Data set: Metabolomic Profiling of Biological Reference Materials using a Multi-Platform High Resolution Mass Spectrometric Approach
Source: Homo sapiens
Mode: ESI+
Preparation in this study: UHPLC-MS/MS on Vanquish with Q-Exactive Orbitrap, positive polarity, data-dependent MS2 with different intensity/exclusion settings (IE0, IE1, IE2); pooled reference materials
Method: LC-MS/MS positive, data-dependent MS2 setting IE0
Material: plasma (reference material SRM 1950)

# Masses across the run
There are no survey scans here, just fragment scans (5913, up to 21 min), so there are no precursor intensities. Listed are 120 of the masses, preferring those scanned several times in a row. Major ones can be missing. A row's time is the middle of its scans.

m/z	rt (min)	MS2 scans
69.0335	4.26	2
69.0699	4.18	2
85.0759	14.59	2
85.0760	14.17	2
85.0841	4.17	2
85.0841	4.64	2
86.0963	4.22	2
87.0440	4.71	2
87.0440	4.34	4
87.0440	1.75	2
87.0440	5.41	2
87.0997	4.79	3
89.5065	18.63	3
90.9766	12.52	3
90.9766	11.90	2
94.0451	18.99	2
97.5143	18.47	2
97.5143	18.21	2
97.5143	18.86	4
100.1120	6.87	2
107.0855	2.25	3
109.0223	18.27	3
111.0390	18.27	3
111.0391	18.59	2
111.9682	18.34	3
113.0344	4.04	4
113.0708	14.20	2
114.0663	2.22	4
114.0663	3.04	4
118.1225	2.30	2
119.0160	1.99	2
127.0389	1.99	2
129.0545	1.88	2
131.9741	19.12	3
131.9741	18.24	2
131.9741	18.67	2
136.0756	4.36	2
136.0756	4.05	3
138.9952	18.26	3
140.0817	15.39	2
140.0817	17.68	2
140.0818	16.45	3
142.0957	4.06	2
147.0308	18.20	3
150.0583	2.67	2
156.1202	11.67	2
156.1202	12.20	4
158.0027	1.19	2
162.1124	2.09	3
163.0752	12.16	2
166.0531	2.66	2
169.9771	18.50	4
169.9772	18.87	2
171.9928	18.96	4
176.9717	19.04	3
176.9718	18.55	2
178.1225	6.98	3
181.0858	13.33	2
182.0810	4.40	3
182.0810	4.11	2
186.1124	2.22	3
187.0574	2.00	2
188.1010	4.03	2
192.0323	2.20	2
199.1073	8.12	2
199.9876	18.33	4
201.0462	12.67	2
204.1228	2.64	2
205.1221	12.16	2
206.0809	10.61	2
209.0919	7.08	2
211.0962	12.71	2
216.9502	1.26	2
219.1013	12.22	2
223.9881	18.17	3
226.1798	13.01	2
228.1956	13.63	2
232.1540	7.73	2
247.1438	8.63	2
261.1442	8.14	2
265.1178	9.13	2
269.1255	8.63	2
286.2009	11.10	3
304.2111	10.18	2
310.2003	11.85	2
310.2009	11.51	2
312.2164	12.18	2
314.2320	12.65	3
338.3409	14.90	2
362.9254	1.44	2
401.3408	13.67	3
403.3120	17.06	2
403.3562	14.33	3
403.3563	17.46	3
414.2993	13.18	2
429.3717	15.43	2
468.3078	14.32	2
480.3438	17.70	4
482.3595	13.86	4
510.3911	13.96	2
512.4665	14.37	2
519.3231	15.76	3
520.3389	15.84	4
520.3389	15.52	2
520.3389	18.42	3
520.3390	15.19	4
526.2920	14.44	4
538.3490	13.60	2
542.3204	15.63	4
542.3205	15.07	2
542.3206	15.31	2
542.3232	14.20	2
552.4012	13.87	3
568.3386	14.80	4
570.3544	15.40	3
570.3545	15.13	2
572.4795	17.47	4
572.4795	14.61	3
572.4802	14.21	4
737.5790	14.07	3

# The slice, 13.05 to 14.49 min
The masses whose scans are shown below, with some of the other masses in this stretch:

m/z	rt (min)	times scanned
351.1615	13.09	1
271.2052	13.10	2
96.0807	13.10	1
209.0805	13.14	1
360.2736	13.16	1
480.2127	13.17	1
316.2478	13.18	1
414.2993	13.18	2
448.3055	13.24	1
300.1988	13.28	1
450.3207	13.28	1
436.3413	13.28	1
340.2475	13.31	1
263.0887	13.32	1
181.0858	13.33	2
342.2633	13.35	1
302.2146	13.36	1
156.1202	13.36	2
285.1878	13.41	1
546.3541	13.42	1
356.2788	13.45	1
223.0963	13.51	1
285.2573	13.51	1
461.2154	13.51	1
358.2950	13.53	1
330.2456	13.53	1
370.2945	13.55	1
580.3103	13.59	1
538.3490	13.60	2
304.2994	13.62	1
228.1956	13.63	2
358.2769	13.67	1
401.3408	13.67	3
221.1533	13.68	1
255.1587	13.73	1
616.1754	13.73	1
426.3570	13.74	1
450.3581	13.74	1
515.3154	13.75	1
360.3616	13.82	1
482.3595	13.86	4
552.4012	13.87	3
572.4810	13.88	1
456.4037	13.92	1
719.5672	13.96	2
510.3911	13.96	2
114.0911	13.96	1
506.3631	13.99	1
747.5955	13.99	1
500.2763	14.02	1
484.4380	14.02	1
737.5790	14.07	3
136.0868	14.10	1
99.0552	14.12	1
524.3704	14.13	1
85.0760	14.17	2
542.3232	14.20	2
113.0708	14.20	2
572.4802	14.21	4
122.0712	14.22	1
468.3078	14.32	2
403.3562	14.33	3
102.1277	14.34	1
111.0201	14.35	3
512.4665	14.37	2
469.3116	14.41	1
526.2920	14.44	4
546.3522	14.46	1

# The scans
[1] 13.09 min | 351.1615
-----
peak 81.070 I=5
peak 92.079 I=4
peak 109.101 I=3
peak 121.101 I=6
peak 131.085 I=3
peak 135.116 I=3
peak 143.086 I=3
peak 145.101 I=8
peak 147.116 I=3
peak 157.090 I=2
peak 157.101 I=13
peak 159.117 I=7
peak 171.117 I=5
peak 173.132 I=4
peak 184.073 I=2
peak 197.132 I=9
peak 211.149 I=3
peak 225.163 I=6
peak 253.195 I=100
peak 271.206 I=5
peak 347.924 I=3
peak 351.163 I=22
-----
Best ion formula, uncertain: C19H27O4S+. Confidence 0.54.
Peak formulas, by exact mass:
m/z 81.070 C6H9+
m/z 121.101 C9H13+
m/z 145.101 C11H13+
m/z 157.101 C12H13+
m/z 159.117 C12H15+
m/z 171.117 C13H15+
m/z 173.132 C13H17+
m/z 197.132 C15H17+
m/z 225.163 C17H21+
m/z 253.195 C19H25+ (H2O4S lost)
m/z 271.206 C19H27O+ (SO3 lost)
m/z 351.163 precursor

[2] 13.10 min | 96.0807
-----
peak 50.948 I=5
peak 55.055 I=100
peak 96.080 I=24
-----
Ion formula C6H10N+; adduct and structure open. This scan alone may not settle the call. Confidence 0.97.
Peak formulas, by exact mass:
m/z 55.055 C4H7+ (C2H3N lost)
m/z 96.080 precursor

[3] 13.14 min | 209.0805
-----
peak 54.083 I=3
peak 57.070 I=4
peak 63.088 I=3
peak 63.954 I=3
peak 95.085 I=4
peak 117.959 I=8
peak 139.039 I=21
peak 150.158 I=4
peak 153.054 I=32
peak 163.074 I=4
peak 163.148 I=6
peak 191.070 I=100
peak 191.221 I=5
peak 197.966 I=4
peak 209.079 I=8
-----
C11H13O4+; most likely C11H12O4 as [M+H]+. No structure assigned. Confidence 0.82.
Chance of each structure for C11H12O4 [M+H]+:
3,4-Dimethoxycinnamic acid, COc1ccc(C=CC(=O)O)cc1OC 23%
something else 77%
Peak formulas, by exact mass:
m/z 57.070 C4H9+
m/z 95.085 C7H11+
m/z 139.039 C7H7O3+ (C4H6O lost)
m/z 153.054 C8H9O3+ (C3H4O lost)
m/z 191.070 C11H11O3+ (H2O lost)
m/z 209.079 precursor

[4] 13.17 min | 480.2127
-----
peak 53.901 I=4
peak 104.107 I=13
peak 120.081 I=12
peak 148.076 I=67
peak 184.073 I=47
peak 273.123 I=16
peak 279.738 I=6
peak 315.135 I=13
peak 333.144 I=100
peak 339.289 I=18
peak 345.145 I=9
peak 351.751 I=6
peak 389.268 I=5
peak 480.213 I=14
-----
Small ions: 120.081 C8H10N+, 104.107 C5H14NO+. Tentative formulas, best first: C26H30N3O6+ 0.44. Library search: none.

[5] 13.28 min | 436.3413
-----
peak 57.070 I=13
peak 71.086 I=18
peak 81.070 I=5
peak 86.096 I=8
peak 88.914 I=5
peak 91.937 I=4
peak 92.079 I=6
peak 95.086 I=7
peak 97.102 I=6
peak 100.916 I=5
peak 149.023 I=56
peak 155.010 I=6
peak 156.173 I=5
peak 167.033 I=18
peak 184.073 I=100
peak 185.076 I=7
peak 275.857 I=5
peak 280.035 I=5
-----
Small ions: 95.086 C7H11+, 86.096 C5H12N+, 71.086 C5H11+, 57.070 C4H9+. Formula: undetermined. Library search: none.

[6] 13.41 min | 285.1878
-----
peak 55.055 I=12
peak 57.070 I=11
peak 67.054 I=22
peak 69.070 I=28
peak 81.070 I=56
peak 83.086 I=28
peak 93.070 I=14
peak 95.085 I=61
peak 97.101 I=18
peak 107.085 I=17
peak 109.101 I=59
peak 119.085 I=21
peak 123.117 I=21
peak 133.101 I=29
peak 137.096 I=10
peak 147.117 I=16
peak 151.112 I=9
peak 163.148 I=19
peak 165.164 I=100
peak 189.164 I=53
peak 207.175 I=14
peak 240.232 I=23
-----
Small ions: 165.164 C12H21+, 163.148 C12H19+, 151.112 C10H15O+, 137.096 C9H13O+, 123.117 C9H15+, 109.101 C8H13+, 107.085 C8H11+, 97.101 C7H13+, 95.085 C7H11+, 93.070 C7H9+, 83.086 C6H11+, 81.070 C6H9+, 69.070 C5H9+, 67.054 C5H7+, 57.070 C4H9+, 55.055 C4H7+. Tentative formulas, best first: C16H29O2S+ 0.32. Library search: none.

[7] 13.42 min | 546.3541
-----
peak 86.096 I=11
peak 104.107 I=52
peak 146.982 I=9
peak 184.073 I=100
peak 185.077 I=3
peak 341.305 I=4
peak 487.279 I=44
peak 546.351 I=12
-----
A weak lead: LPC 20:3, C28H52NO7P, [M+H]+. This scan alone may not settle the call. Confidence 0.67.
Peak formulas, by exact mass:
m/z 86.096 C5H12N+
m/z 104.107 C5H14NO+
m/z 184.073 C5H15NO4P+
m/z 341.305 C21H41O3+
m/z 546.351 precursor

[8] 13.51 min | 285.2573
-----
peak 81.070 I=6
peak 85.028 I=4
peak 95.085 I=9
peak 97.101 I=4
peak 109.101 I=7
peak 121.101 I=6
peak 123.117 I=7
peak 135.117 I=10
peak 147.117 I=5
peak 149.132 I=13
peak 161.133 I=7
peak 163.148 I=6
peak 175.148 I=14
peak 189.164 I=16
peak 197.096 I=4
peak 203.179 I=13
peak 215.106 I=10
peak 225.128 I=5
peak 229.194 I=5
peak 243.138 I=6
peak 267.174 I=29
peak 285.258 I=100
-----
Ion formula C21H33+; adduct and structure open. This scan alone may not settle the call. Confidence 0.98.
Peak formulas, by exact mass:
m/z 81.070 C6H9+
m/z 95.085 C7H11+
m/z 97.101 C7H13+
m/z 109.101 C8H13+
m/z 121.101 C9H13+
m/z 123.117 C9H15+
m/z 135.117 C10H15+
m/z 147.117 C11H15+
m/z 149.132 C11H17+
m/z 161.133 C12H17+
m/z 163.148 C12H19+
m/z 175.148 C13H19+
m/z 189.164 C14H21+ (C7H12 lost)
m/z 203.179 C15H23+ (C6H10 lost)
m/z 229.194 C17H25+ (C4H8 lost)
m/z 285.258 precursor

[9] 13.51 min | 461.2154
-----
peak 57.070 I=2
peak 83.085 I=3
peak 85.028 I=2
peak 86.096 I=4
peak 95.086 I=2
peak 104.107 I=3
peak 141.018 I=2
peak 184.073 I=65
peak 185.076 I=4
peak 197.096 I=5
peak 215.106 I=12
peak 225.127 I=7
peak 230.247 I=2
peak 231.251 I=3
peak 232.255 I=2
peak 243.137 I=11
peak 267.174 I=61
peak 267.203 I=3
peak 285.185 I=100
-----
Neutral losses: C6H8O6 to 285.185. Tentative formulas, best first: C19H34N4O7P+ 0.18. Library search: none.

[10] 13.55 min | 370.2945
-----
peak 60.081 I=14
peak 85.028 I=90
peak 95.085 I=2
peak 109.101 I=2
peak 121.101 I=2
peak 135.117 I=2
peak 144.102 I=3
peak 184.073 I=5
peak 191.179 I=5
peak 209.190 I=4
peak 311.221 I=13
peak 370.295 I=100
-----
C21H40NO4+; most likely C21H40NO4 as [M]+. No structure assigned. Confidence 0.88. Class: Fatty Acyls.
Peak formulas, by exact mass:
m/z 60.081 C3H10N+
m/z 85.028 C4H5O2+
m/z 191.179 C14H23+
m/z 209.190 C14H25O+
m/z 311.221 C18H31O4+ (C3H9N lost)
m/z 370.295 precursor

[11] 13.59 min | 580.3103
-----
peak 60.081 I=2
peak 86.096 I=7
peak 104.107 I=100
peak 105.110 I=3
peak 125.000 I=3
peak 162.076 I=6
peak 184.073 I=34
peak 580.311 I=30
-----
Tentative formulas, best first: C30H46NO10+ 0.69. If C30H46NO10+: fragment formulas: 162.076 C6H12NO4+, 104.107 C5H14NO+, 86.096 C5H12N+. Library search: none.

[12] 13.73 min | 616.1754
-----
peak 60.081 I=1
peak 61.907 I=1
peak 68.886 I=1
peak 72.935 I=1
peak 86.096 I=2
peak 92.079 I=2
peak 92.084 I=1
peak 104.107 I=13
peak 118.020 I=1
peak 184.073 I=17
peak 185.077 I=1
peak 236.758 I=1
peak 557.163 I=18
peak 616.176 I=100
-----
Small ions: 104.107 C5H14NO+, 86.096 C5H12N+. Formula: undetermined. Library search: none.

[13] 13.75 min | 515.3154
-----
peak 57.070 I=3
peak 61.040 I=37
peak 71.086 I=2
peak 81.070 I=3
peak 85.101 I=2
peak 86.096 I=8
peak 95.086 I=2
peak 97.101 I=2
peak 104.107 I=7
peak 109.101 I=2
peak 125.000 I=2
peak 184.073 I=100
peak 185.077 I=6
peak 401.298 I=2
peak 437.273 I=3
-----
Small ions: 104.107 C5H14NO+, 86.096 C5H12N+. Formula: undetermined. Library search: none.

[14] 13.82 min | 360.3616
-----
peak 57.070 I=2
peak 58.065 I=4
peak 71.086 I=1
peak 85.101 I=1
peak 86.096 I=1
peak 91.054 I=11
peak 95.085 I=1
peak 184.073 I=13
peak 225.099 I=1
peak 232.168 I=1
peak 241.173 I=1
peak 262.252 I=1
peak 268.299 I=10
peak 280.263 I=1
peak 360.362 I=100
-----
Small ions: 95.085 C7H11+, 91.054 C7H7+, 86.096 C5H12N+, 85.101 C6H13+, 71.086 C5H11+, 58.065 C3H8N+, 57.070 C4H9+. Formula: undetermined. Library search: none.

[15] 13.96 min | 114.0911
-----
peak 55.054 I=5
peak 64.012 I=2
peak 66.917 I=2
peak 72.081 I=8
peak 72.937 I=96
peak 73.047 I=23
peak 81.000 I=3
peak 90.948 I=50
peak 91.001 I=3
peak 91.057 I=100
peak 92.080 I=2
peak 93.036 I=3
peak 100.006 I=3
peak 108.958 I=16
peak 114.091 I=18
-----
Best ion formula, uncertain: C6H12NO+. This ion alone may not settle the call. Some main peaks are unassigned, so the spectrum may be mixed.

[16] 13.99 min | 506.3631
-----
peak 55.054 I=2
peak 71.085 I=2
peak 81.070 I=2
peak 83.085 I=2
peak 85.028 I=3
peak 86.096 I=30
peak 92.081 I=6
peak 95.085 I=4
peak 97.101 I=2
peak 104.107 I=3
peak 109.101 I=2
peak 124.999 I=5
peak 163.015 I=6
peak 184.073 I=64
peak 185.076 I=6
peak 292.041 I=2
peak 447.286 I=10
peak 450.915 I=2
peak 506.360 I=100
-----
Small ions: 95.085 C7H11+, 86.096 C5H12N+. Formula: undetermined. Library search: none.

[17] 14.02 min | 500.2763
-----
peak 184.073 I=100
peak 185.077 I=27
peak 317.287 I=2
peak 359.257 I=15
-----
Best ion formula, uncertain: C25H43NO7P+. This scan alone may not settle the call. Confidence 0.81.
Peak formulas, by exact mass:
m/z 184.073 C5H15NO4P+
m/z 359.257 C23H35O3+

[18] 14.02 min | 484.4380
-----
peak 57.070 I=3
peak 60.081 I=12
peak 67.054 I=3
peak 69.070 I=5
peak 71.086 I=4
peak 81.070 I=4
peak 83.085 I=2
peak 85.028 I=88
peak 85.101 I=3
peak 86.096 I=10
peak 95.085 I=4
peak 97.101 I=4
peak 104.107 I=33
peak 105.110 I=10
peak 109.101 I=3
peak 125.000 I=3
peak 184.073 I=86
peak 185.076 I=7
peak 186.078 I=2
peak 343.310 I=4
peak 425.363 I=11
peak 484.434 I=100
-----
Small ions: 104.107 C5H14NO+, 86.096 C5H12N+, 85.028 C4H5O2+, 69.070 C5H9+, 60.081 C3H10N+. Formula: undetermined. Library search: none.

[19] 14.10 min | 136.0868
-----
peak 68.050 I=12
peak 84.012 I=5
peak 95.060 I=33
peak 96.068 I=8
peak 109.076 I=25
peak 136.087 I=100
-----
Ion formula C7H10N3+; adduct and structure open. Confidence 1.00.
Peak formulas, by exact mass:
m/z 68.050 C4H6N+ (C3H4N2 lost)
m/z 95.060 C5H7N2+ (C2H3N lost)
m/z 109.076 C6H9N2+ (HCN lost)
m/z 136.087 precursor

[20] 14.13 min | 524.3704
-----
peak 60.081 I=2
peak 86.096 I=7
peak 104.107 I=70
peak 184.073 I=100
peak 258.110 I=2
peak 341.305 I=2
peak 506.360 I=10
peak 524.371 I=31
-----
Lipid: LPC 18:0 (C26H54NO7P, [M+H]+).
Peak formulas, by exact mass:
m/z 86.096 C5H12N+
m/z 104.107 C5H14NO+
m/z 184.073 C5H15NO4P+
m/z 506.360 C26H53NO6P+ (H2O lost)
m/z 524.371 precursor

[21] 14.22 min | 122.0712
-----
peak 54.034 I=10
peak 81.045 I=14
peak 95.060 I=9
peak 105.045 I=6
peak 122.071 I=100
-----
Ion formula C6H8N3+; adduct and structure open. Confidence 1.00.
Peak formulas, by exact mass:
m/z 54.034 C3H4N+ (C3H4N2 lost)
m/z 81.045 C4H5N2+ (C2H3N lost)
m/z 95.060 C5H7N2+ (HCN lost)
m/z 105.045 C6H5N2+ (NH3 lost)
m/z 122.071 precursor

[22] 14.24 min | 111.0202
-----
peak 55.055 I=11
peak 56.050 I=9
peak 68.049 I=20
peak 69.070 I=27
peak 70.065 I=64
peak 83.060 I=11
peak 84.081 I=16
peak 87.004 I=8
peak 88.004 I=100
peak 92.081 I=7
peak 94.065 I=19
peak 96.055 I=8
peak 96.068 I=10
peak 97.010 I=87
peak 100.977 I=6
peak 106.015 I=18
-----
Formula: undetermined. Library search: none.

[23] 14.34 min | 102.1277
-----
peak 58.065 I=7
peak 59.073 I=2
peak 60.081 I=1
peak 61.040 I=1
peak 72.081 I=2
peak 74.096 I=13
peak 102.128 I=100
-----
Likely Triethylamine, CCN(CC)CC (C6H15N, [M+H]+). Confidence 0.78. Class: Organonitrogen compounds.
Chance of each structure for C6H15N [M+H]+:
Triethylamine, CCN(CC)CC 78%
something else 22%
Peak formulas, by exact mass:
m/z 58.065 C3H8N+ (C3H8 lost)
m/z 60.081 C3H10N+ (C3H6 lost)
m/z 72.081 C4H10N+ (C2H6 lost)
m/z 74.096 C4H12N+ (C2H4 lost)
m/z 102.128 precursor

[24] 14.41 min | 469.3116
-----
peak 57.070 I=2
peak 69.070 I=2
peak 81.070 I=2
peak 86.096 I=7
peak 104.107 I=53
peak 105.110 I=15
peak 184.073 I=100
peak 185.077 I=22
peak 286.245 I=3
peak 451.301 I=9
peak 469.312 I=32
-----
Ion formula C22H47NO7P+; adduct and structure open. Confidence 0.97. Class: Glycerophospholipids. What was isolated is the M+1 isotope of that ion.

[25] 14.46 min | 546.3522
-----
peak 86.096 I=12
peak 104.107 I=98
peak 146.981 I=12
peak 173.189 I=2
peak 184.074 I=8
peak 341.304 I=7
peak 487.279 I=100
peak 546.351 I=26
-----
C26H54NO7P, seen as [M+Na]+: LPC 18:0.
Peak formulas, by exact mass:
m/z 86.096 C5H12N+
m/z 104.107 C5H14NO+
m/z 146.981 C2H5NaO4P+
m/z 341.304 C21H41O3+
m/z 487.279 C23H45NaO7P+ (C3H9N lost)
m/z 546.351 precursor

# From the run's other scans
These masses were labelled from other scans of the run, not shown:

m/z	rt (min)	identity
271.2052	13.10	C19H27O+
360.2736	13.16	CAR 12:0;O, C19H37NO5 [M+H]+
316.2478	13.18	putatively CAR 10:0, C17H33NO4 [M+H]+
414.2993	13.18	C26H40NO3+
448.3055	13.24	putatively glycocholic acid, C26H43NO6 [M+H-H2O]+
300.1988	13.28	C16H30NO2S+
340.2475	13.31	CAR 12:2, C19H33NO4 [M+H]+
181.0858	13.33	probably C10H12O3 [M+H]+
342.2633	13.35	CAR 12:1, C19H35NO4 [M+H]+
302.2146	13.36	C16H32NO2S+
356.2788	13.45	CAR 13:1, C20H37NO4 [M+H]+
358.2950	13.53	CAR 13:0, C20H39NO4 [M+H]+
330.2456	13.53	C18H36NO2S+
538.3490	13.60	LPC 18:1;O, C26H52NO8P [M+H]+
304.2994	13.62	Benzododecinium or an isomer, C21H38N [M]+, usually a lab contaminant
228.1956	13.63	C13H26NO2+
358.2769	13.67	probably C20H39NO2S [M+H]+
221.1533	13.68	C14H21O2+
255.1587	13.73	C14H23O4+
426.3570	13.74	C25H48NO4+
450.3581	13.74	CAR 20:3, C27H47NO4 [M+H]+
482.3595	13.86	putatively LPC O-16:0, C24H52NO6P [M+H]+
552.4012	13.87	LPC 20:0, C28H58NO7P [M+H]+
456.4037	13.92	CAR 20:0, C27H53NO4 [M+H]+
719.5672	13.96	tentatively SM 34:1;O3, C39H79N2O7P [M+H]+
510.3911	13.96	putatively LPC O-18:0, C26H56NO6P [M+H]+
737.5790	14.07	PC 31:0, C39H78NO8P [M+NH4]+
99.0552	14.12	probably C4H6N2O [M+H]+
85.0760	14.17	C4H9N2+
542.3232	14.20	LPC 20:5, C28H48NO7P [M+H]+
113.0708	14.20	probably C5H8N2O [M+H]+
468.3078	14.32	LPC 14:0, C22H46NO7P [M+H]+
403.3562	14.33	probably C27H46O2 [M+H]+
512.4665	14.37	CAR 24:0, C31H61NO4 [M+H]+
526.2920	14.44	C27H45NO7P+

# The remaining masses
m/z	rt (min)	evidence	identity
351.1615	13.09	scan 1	tentatively C19H27O4S+
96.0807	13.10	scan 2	probably C6H10N+
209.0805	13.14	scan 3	probably C11H12O4 [M+H]+
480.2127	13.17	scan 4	unlabelled
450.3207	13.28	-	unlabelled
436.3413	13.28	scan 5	unlabelled
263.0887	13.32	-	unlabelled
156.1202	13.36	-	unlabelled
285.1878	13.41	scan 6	unlabelled
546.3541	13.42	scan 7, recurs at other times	tentatively LPC 20:3, C28H52NO7P [M+H]+ (perhaps background, or a peak's tail)
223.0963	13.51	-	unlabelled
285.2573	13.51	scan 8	probably C21H33+
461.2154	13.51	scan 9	unlabelled
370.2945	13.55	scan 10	probably C21H40NO4 [M]+
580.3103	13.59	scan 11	unlabelled
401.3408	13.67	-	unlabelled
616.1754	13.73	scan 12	unlabelled
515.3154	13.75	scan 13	unlabelled
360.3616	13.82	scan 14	unlabelled
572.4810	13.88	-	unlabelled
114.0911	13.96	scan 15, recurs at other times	tentatively C6H12NO+ (the spectrum may be mixed) (perhaps background, or a peak's tail)
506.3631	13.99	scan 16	unlabelled
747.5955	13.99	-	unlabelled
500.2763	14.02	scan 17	tentatively C25H43NO7P+
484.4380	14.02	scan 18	unlabelled
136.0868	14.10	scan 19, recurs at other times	C7H10N3+ (perhaps background, or a peak's tail)
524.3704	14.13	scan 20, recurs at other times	LPC 18:0, C26H54NO7P [M+H]+ (perhaps background, or a peak's tail)
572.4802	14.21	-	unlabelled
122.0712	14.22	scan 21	C6H8N3+
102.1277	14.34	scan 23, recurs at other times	likely Triethylamine, C6H15N [M+H]+, usually a lab contaminant (perhaps background, or a peak's tail)
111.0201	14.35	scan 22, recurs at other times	unlabelled (perhaps background, or a peak's tail)
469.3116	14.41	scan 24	perhaps an isotope peak of C22H47NO7P+
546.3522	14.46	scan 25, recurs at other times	putatively LPC 18:0, C26H54NO7P [M+Na]+ (perhaps background, or a peak's tail)